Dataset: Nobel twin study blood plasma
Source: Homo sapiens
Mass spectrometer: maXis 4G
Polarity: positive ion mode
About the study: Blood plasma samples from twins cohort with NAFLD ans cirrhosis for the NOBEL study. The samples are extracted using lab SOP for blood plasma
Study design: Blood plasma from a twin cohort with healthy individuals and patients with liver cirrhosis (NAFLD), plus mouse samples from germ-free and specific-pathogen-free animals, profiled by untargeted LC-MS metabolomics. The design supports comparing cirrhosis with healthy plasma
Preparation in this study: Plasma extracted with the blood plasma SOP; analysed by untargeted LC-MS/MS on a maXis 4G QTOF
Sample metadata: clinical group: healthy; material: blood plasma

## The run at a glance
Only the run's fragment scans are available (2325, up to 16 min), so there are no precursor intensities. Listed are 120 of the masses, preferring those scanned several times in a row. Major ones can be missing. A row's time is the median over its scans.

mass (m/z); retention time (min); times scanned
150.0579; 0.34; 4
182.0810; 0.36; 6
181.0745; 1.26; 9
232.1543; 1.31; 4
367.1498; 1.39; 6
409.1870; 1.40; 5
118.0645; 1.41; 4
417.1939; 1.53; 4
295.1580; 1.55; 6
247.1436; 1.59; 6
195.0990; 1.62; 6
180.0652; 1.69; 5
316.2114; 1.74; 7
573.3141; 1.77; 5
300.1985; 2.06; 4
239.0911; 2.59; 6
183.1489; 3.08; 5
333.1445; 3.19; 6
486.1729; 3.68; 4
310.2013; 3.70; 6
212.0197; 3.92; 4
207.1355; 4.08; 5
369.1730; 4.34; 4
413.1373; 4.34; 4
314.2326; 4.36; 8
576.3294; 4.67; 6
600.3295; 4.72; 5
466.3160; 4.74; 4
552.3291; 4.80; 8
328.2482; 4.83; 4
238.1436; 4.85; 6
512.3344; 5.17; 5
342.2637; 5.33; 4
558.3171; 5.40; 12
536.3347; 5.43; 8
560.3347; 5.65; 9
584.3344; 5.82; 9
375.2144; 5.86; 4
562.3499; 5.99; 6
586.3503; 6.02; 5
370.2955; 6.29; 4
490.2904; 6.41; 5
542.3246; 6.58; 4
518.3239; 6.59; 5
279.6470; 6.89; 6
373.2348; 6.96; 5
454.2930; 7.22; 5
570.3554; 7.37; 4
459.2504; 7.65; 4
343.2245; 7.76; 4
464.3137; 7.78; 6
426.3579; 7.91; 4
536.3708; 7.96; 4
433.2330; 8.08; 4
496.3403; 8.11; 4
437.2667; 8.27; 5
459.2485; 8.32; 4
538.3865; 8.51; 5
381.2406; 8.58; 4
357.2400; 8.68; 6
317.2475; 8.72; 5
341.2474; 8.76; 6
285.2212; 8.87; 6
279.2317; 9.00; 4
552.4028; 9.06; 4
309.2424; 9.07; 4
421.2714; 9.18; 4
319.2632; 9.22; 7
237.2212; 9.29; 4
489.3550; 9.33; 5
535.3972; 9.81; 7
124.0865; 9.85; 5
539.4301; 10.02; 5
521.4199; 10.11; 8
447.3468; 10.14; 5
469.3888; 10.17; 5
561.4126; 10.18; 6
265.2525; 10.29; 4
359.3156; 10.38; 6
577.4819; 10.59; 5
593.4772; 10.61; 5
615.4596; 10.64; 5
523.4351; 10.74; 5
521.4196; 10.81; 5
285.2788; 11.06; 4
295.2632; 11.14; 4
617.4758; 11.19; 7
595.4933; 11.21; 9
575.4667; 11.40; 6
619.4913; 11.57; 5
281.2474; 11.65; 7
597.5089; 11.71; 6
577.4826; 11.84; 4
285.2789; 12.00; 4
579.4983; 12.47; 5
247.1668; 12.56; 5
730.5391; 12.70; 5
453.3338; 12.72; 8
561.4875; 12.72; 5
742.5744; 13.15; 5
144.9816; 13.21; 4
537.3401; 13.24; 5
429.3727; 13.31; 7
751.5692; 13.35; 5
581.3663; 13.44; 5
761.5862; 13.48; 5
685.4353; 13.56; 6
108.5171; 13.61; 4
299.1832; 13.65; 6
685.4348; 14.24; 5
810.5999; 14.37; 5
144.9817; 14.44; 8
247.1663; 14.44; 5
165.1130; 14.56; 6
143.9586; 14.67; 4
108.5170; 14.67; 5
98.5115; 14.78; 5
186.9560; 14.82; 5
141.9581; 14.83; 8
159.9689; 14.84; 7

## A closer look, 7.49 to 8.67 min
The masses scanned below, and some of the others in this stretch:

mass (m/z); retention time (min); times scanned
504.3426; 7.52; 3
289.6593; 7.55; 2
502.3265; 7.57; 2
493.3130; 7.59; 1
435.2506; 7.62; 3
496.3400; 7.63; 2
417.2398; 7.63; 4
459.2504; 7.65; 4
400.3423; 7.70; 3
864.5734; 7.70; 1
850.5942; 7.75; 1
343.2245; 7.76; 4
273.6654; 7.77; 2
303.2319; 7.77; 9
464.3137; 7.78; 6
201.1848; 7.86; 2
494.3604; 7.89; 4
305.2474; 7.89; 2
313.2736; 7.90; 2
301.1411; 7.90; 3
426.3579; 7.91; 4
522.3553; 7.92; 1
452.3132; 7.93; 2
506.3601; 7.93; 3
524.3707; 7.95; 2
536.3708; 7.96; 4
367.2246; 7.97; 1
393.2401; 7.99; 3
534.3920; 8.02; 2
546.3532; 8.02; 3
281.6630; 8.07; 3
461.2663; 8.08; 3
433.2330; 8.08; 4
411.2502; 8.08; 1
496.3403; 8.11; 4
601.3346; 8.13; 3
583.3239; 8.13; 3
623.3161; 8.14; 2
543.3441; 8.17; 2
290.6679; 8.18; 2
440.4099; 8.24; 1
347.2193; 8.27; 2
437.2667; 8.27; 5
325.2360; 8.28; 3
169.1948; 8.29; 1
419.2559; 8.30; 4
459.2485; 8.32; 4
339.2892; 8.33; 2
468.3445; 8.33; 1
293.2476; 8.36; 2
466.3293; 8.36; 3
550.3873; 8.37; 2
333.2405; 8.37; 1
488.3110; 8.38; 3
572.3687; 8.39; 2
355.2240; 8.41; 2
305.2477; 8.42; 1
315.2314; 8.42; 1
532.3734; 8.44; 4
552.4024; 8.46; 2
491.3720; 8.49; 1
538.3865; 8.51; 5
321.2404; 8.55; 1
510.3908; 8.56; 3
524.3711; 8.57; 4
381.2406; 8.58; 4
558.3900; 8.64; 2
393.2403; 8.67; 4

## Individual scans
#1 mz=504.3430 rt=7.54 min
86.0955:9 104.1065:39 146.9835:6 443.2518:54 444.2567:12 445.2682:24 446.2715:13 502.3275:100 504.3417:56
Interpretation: The ion is C24H52NNaO6P+.

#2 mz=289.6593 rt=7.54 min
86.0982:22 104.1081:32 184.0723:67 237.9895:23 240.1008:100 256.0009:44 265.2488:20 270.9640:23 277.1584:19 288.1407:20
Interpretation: No annotation.

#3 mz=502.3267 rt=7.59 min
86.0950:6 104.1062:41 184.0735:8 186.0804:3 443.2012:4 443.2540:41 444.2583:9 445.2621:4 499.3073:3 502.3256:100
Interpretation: Ion C24H50NNaO6P+, likely [M+Na]+ of C24H50NO6P; structure open.

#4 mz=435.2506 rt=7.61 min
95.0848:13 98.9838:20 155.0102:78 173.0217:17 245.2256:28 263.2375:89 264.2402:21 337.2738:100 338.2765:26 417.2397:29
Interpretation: The ion is C21H40O7P+.

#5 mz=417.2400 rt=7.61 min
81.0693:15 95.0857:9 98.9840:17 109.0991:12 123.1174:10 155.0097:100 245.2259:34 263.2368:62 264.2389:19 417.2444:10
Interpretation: Ion formula probably C21H38O6P+. This scan alone may not settle the call. Estimated probability 0.73.
Fragment ions: 81.0693 C6H9+; 95.0857 C7H11+; 98.9840 H4O4P+; 155.0097 C3H8O5P+; 245.2259 C18H29+; 263.2368 C18H31O+

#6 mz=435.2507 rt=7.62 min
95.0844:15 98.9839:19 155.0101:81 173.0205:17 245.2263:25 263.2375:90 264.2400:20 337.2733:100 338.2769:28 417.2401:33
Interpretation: A weak lead: LPA 18:2, C21H39O7P, [M+H]+. Estimated probability 0.55.
Fragment ions: 95.0844 C7H11+; 98.9839 H4O4P+; 155.0101 C3H8O5P+; 173.0205 C3H10O6P+; 245.2263 C18H29+; 337.2733 C21H37O3+

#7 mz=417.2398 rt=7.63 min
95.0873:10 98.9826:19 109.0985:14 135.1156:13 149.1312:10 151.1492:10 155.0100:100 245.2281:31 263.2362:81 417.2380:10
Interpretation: Elutes with scan 6, and together they fit one molecule, C21H39O7P, as [M+H]+ there and [M+H-H2O]+ here. So this ion is probably C21H38O6P+.
Ranked candidates for C21H37O6P [M+H]+: CPA(18:2(9Z,12Z)/0:0), CCCCCC=CCC=CCCCCCCCC(=O)OCC1COP(=O)(O)O1 0.24; none of these 0.76
Fragment ions: 135.1156 C10H15+; 149.1312 C11H17+; 155.0100 C3H8O5P+; 263.2362 C18H31O+; 417.2380 C21H38O6P+ (precursor)

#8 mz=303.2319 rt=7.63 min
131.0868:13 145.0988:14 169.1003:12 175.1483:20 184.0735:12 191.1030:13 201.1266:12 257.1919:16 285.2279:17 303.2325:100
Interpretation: Unassigned.

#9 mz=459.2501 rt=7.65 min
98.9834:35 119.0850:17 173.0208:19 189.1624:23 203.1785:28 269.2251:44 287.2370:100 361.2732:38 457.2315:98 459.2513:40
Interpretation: The ion is C23H40O7P+. Estimated probability 0.93. Likely class: Glycerophospholipids.
Fragment ions: 98.9834 H4O4P+; 119.0850 C9H11+; 173.0208 C3H10O6P+; 189.1624 C14H21+; 203.1785 C15H23+; 269.2251 C20H29+; 361.2732 C23H37O3+; 459.2513 C23H40O7P+ (precursor)

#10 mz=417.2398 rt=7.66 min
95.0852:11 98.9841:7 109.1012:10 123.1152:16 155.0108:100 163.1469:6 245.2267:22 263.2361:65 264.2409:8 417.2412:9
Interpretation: Comes out with scan 6, and together they fit one molecule, C21H39O7P, as [M+H]+ there and [M+H-H2O]+ here. That would make the ion C21H38O6P+.
Ranked candidates for C21H37O6P [M+H]+: CPA(18:2(9Z,12Z)/0:0), CCCCCC=CCC=CCCCCCCCC(=O)OCC1COP(=O)(O)O1 0.24; none of these 0.76
Fragment ions: 95.0852 C7H11+; 98.9841 H4O4P+; 109.1012 C8H13+; 155.0108 C3H8O5P+; 163.1469 C12H19+; 263.2361 C18H31O+; 417.2412 C21H38O6P+ (precursor)

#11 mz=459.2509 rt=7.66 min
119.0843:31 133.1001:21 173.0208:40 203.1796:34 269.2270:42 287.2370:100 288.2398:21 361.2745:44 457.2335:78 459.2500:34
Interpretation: The ion is C23H40O7P+.

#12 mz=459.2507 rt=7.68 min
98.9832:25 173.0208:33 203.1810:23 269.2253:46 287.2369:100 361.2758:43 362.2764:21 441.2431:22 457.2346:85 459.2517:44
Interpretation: A weak lead: LPA 20:4, C23H39O7P, [M+H]+. Estimated probability 0.61.
Fragment ions: 98.9832 H4O4P+; 173.0208 C3H10O6P+; 269.2253 C20H29+; 287.2369 C20H31O+; 459.2517 C23H40O7P+ (precursor)

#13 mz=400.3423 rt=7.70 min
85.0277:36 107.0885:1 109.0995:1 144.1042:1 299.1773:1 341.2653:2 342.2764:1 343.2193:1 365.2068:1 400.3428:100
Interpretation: The ion is C23H46NO4+. Estimated probability 0.98. Likely class: Fatty Acyls. This scan alone may not settle the call.
Fragment ions: 85.0277 C4H5O2+; 400.3428 C23H46NO4+ (precursor)

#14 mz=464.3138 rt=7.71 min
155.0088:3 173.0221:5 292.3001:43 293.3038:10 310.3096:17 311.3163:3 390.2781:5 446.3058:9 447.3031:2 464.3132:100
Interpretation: The ion is C23H47NO6P+.

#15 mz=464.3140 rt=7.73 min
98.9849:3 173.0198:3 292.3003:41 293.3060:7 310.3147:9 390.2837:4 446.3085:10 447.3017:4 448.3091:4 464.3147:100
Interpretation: The ion is C23H47NO6P+.

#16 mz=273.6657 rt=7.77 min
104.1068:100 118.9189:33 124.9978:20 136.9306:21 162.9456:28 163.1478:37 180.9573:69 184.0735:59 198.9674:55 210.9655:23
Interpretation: Likely inorganic or metal-containing ion. This scan alone may not settle the call. Estimated probability 0.78.

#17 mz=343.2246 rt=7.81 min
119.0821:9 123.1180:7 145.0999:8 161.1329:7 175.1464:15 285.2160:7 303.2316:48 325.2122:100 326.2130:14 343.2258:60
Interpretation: Formula candidates: C20H32NaO3+, score 0.14. Mass differences fit H2O to 325.2122.

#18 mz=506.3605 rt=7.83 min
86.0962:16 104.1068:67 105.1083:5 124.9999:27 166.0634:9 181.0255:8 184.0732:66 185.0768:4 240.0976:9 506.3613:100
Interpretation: A weak lead: LPC O-18:2, C26H52NO6P, [M+H]+. Estimated probability 0.50.
Fragment ions: 86.0962 C5H12N+; 104.1068 C5H14NO+; 124.9999 C2H6O4P+; 181.0255 C5H10O5P+; 184.0732 C5H15NO4P+; 506.3613 C26H53NO6P+ (precursor)

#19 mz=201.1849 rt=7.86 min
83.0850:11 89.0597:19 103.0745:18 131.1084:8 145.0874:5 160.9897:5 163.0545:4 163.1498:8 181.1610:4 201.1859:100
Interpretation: Formula candidates: C12H25O2+, score 0.24. By mass alone: 103.0745 C5H11O2+, 89.0597 C4H9O2+, 83.0850 C6H11+. Possible markers: 89.0597 (polyethylene glycol unit).

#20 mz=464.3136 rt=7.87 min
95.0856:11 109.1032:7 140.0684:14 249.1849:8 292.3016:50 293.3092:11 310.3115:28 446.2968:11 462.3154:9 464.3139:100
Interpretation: Ion formula probably C23H47NO6P+.

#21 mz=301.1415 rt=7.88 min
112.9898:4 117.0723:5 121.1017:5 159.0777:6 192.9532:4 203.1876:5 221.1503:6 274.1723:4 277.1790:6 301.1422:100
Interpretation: Unassigned.

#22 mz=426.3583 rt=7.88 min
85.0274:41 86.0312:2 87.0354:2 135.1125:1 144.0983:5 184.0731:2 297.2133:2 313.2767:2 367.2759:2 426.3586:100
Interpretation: A weak lead: CAR 18:1, C25H48NO4, [M]+. This scan alone may not settle the call. Estimated probability 0.70.
Fragment ions: 85.0274 C4H5O2+; 426.3586 C25H48NO4+ (precursor)

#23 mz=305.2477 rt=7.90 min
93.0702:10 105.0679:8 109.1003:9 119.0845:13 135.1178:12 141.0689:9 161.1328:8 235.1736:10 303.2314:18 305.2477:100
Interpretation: The ion is C20H33O2+.

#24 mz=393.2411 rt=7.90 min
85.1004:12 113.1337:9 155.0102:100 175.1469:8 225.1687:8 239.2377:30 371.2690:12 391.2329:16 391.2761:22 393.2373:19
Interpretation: Ion formula probably C19H38O6P+. This scan alone may not settle the call. Estimated probability 0.77.
Ranked candidates for C19H37O6P [M+H]+: CPA(16:0/0:0), CCCCCCCCCCCCCCCC(=O)OCC1COP(=O)(O)O1 0.32; none of these 0.68
Fragment ions: 85.1004 C6H13+; 155.0102 C3H8O5P+; 175.1469 C13H19+; 393.2373 C19H38O6P+ (precursor)

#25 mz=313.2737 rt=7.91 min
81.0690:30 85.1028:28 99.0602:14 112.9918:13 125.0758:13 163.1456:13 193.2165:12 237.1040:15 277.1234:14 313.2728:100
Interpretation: Ion formula probably C19H37O3+. Much of the strong signal is not assigned to this ion.

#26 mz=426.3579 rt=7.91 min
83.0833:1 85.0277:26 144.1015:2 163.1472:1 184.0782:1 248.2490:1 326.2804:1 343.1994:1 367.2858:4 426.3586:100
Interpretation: The ion is C25H48NO4+. Estimated probability 0.98. Likely class: Fatty Acyls. This scan alone may not settle the call.
Fragment ions: 85.0277 C4H5O2+; 144.1015 C7H14NO2+; 426.3586 C25H48NO4+ (precursor)

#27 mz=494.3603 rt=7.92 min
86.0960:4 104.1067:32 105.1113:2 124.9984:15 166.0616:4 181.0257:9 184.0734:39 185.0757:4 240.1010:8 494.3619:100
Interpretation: By mass alone: 104.1067 C5H14NO+, 86.0960 C5H12N+. Possible markers: 104.1067 (choline).

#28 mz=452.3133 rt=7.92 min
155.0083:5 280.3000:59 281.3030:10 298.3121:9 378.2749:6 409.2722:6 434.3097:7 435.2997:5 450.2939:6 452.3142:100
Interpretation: The ion is C22H47NO6P+.

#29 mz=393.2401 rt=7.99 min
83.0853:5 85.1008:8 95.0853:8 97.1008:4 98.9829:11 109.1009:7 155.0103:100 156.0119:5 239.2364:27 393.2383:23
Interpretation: Ion formula probably C19H38O6P+. Estimated probability 0.86. Likely class: Glycerophospholipids.
Ranked candidates for C19H37O6P [M+H]+: CPA(16:0/0:0), CCCCCCCCCCCCCCCC(=O)OCC1COP(=O)(O)O1 0.44; none of these 0.56
Fragment ions: 83.0853 C6H11+; 85.1008 C6H13+; 95.0853 C7H11+; 97.1008 C7H13+; 98.9829 H4O4P+; 109.1009 C8H13+; 155.0103 C3H8O5P+; 239.2364 C16H31O+; 393.2383 C19H38O6P+ (precursor)

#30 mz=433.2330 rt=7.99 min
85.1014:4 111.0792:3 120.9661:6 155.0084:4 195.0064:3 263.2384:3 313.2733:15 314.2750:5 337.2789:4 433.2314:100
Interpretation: Ion formula probably C19H39NaO7P+. This scan alone may not settle the call.

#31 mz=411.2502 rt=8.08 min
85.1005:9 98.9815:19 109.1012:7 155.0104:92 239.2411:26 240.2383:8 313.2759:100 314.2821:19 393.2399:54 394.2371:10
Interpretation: Ion formula probably C19H40O7P+. This ion alone may not settle the call.

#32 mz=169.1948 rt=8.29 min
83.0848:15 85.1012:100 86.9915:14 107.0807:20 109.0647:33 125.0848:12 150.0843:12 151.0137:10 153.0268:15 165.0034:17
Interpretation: Ion formula probably C12H25+.

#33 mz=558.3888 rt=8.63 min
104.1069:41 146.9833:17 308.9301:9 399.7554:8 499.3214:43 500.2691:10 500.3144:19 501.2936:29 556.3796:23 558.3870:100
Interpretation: The ion is C28H58NNaO6P+.

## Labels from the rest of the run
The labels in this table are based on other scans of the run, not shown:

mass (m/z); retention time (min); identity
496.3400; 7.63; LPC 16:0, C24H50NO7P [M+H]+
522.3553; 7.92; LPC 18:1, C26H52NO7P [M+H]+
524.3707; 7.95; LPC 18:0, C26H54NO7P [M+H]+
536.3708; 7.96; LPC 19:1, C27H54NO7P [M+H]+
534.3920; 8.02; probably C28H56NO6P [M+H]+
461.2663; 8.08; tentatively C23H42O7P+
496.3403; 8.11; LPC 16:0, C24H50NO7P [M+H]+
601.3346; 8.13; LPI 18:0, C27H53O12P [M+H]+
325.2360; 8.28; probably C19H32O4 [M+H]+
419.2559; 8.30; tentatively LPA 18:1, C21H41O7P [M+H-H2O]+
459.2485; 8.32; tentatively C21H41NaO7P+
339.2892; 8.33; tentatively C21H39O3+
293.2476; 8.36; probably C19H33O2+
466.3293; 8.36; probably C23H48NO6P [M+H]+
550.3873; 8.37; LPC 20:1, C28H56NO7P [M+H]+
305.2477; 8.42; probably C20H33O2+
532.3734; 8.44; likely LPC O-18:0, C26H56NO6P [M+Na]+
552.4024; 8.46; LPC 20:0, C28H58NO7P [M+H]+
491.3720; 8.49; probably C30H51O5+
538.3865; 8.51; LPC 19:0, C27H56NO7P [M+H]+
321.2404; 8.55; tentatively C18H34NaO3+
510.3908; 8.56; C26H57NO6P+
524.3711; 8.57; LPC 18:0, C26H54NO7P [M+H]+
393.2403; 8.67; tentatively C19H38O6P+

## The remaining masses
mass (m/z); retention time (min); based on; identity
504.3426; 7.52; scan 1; probably C24H52NNaO6P+
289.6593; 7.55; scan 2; unassigned
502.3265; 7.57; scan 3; probably C24H50NO6P [M+Na]+
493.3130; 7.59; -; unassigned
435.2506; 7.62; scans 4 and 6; tentatively LPA 18:2, C21H39O7P [M+H]+
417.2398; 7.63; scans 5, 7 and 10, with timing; probably [M+H-H2O]+ of the molecule that gives 435.2506 (tentatively LPA 18:2)
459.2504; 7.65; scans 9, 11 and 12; tentatively LPA 20:4, C23H39O7P [M+H]+
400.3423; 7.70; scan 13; probably C23H46NO4+
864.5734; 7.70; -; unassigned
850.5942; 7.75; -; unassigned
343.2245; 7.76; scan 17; unassigned
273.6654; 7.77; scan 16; probably an inorganic or metal-containing ion
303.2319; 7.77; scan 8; unassigned
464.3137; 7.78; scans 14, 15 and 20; probably C23H47NO6P+
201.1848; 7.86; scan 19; unassigned
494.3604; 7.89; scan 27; unassigned
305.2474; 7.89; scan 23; probably C20H33O2+
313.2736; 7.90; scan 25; tentatively C19H37O3+ (the spectrum may be mixed)
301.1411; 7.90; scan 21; unassigned
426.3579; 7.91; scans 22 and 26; tentatively CAR 18:1, C25H48NO4 [M]+
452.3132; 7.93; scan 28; probably C22H47NO6P+
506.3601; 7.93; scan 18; tentatively LPC O-18:2, C26H52NO6P [M+H]+
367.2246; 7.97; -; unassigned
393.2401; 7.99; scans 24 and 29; tentatively C19H38O6P+
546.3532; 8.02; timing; probably [M+Na]+ of the molecule that gives 524.3707 (LPC 18:0)
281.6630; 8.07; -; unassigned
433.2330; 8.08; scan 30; tentatively C19H39NaO7P+
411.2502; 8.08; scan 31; tentatively C19H40O7P+
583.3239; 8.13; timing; probably [M+H-H2O]+ of the molecule that gives 601.3346 (LPI 18:0)
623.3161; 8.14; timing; probably [M+Na]+ of the molecule that gives 601.3346 (LPI 18:0)
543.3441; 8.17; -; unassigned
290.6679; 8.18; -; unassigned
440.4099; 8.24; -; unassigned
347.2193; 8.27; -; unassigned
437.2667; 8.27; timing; probably [M+H]+ of the molecule that gives 419.2559 (tentatively LPA 18:1)
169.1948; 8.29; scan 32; tentatively C12H25+
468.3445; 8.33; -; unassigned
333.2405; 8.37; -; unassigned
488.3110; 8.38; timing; probably [M+Na]+ of the molecule that gives 466.3293 (C23H48NO6P)
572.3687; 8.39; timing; probably [M+Na]+ of the molecule that gives 550.3873 (LPC 20:1)
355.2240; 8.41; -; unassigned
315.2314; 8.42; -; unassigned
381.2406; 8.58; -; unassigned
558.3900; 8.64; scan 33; probably C28H58NNaO6P+

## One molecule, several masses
- At 7.62 min, 2 masses probably come from one molecule, tentatively LPA 18:2 (C21H39O7P): 435.2506 [M+H]+ and 417.2398 [M+H-H2O]+.
- At 7.95 min, 2 masses probably come from one molecule, LPC 18:0 (C26H54NO7P): 524.3707 [M+H]+ and 546.3532 [M+Na]+.
- At 8.13 min, 3 masses probably come from one molecule, LPI 18:0 (C27H53O12P): 601.3346 [M+H]+, 623.3161 [M+Na]+ and 583.3239 [M+H-H2O]+.
- At 8.30 min, 2 masses probably come from one molecule, tentatively LPA 18:1 (C21H41O7P): 419.2559 [M+H-H2O]+ and 437.2667 [M+H]+.
- At 8.36 min, 2 masses probably come from one molecule, C23H48NO6P: 466.3293 [M+H]+ and 488.3110 [M+Na]+.
- At 8.37 min, 2 masses probably come from one molecule, LPC 20:1 (C28H56NO7P): 550.3873 [M+H]+ and 572.3687 [M+Na]+.